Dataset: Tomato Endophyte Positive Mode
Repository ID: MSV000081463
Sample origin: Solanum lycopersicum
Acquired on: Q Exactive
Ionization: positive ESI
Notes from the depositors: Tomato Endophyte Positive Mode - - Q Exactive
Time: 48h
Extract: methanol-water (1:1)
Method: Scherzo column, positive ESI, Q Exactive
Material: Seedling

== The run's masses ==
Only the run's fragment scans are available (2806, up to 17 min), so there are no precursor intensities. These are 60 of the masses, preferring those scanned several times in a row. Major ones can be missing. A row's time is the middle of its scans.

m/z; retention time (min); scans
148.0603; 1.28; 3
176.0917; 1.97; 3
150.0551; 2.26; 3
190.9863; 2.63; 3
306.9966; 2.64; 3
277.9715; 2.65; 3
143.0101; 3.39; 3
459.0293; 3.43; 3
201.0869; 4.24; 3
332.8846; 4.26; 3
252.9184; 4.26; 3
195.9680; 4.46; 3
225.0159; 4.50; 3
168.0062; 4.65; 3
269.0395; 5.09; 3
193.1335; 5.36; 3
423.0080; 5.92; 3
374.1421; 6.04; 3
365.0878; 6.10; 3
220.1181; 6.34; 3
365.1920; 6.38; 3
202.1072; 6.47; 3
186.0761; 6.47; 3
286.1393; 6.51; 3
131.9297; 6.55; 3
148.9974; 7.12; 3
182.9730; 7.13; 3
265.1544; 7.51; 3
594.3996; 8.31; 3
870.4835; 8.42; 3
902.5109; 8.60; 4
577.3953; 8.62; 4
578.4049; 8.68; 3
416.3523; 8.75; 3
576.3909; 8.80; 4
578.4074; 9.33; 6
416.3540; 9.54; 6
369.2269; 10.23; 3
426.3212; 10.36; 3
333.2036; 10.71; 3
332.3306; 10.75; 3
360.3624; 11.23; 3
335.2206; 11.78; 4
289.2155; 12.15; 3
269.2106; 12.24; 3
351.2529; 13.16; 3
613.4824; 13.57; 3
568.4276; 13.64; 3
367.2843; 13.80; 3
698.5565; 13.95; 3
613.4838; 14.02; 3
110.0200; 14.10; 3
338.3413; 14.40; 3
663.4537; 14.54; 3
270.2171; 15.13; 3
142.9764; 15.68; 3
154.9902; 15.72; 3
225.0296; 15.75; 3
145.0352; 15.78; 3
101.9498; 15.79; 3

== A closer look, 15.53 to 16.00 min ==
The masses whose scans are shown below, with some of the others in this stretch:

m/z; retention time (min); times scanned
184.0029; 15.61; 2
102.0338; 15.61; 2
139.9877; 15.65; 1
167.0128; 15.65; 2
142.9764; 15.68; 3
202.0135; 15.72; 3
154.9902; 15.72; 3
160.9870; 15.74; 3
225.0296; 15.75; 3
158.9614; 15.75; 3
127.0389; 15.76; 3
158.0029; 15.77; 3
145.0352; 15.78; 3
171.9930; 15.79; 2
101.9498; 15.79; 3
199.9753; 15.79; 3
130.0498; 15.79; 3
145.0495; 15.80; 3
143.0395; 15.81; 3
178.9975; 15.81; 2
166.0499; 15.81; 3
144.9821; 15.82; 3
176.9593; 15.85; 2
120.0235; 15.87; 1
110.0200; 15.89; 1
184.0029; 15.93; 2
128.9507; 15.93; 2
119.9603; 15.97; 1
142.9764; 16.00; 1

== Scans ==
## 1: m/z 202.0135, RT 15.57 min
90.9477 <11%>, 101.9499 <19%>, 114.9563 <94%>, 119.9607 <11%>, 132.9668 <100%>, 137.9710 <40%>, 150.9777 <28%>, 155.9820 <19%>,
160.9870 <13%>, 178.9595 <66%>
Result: Reads as inorganic or metal-containing ion. Estimated probability 0.80.

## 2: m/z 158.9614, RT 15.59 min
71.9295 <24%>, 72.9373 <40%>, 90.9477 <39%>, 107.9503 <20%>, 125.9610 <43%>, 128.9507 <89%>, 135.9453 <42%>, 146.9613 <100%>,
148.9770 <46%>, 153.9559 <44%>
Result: Reads as salt cluster ion. Estimated probability 0.80.

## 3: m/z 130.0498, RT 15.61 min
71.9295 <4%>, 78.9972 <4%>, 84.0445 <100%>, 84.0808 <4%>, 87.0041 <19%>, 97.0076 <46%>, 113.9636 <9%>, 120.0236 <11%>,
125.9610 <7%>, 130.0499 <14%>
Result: Ion C5H8NO3+, likely [M+H]+ of C5H7NO3; structure open. Estimated probability 0.79. Class: Carboxylic acids and derivatives.
Peak formulas, by exact mass: 84.0445 C4H6NO+ (loss of CH2O2); 130.0499 C5H8NO3+ precursor
Structure candidates, most likely first: Pyroglutamic acid, O=C1CCC(C(=O)O)N1 as [M+H]+: 16%; glutamic acid, NC(CCC(=O)O)C(=O)O as [M+H-H2O]+: 12%; 4-Oxoproline, O=C1CNC(C(=O)O)C1 as [M+H]+: 4%; something else: 68%

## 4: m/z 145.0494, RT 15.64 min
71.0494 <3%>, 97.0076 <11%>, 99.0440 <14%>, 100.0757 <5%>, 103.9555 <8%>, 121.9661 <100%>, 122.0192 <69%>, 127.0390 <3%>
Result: The ion is C6H9O4+. A better scan would help confirm this. Some main peaks are unassigned, so the spectrum may be mixed.

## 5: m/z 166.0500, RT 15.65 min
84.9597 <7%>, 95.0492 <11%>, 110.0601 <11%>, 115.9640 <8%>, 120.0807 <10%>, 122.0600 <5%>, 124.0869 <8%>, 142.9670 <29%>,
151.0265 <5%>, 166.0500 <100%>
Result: Ion C8H8NO3+, likely [M+H]+ of C8H7NO3; structure open.

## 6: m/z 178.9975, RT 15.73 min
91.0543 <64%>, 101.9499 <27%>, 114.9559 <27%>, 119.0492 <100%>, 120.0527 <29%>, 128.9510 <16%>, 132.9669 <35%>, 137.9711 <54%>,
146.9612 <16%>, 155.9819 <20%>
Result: Reads as inorganic or metal-containing ion. Estimated probability 0.80.

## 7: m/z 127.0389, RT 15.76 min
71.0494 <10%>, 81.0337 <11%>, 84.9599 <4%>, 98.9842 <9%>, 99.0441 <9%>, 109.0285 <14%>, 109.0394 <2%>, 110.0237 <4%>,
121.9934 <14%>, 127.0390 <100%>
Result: The ion is C6H7O3+. A better scan would help confirm this. Estimated probability 0.98.
Peak formulas, by exact mass: 71.0494 C4H7O+ (loss of C2O2); 81.0337 C5H5O+ (loss of CH2O2); 99.0441 C5H7O2+ (loss of CO); 109.0285 C6H5O2+ (loss of H2O); 127.0390 C6H7O3+ precursor

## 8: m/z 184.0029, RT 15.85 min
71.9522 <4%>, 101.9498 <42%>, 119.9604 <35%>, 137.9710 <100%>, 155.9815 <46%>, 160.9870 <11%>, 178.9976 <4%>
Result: Reads as inorganic or metal-containing ion. Estimated probability 0.80.

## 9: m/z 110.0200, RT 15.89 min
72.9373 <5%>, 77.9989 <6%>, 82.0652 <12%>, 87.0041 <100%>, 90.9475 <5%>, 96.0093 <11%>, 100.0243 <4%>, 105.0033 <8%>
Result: Reads as inorganic or metal-containing ion. Estimated probability 0.92.

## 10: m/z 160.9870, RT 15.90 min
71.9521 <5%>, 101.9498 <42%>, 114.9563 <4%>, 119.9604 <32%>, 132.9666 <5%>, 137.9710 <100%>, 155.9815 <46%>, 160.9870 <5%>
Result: Reads as inorganic or metal-containing ion. Estimated probability 0.80.

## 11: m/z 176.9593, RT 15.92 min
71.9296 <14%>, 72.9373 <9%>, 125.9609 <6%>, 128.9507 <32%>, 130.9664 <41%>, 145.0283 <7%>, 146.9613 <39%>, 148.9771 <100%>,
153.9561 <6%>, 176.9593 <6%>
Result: Reads as inorganic or metal-containing ion. Estimated probability 0.80.

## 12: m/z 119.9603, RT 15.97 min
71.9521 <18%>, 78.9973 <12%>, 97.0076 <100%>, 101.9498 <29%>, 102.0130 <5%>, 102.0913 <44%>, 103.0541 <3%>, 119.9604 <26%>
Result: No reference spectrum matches. No confident formula. Neutral losses: H2O to 101.9498.

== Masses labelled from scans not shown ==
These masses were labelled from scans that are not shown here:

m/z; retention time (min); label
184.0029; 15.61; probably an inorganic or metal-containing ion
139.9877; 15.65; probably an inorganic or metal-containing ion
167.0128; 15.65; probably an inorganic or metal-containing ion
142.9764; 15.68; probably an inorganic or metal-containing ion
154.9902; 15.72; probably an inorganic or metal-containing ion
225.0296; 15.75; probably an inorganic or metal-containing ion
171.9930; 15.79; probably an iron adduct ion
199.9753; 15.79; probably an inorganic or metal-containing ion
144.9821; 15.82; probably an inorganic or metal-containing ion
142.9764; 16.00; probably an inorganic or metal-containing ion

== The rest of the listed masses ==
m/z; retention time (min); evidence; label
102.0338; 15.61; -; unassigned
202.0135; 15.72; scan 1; probably an inorganic or metal-containing ion
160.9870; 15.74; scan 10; probably an inorganic or metal-containing ion
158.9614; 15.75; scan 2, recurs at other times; probably a salt cluster ion (perhaps background, or a peak's tail)
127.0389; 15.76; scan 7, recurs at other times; probably C6H7O3+ (perhaps background, or a peak's tail)
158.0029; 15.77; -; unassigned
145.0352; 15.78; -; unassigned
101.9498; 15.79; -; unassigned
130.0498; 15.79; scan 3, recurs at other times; probably C5H7NO3 [M+H]+ (perhaps background, or a peak's tail)
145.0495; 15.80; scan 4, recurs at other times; probably C6H9O4+ (the spectrum may be mixed) (perhaps background, or a peak's tail)
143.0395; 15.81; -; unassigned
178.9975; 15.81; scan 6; probably an inorganic or metal-containing ion
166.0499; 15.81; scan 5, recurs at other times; probably C8H7NO3 [M+H]+ (perhaps background, or a peak's tail)
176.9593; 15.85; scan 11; probably an inorganic or metal-containing ion
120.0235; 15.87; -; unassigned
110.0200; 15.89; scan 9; probably an inorganic or metal-containing ion
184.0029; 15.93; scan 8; probably an inorganic or metal-containing ion
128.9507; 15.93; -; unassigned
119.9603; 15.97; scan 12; unassigned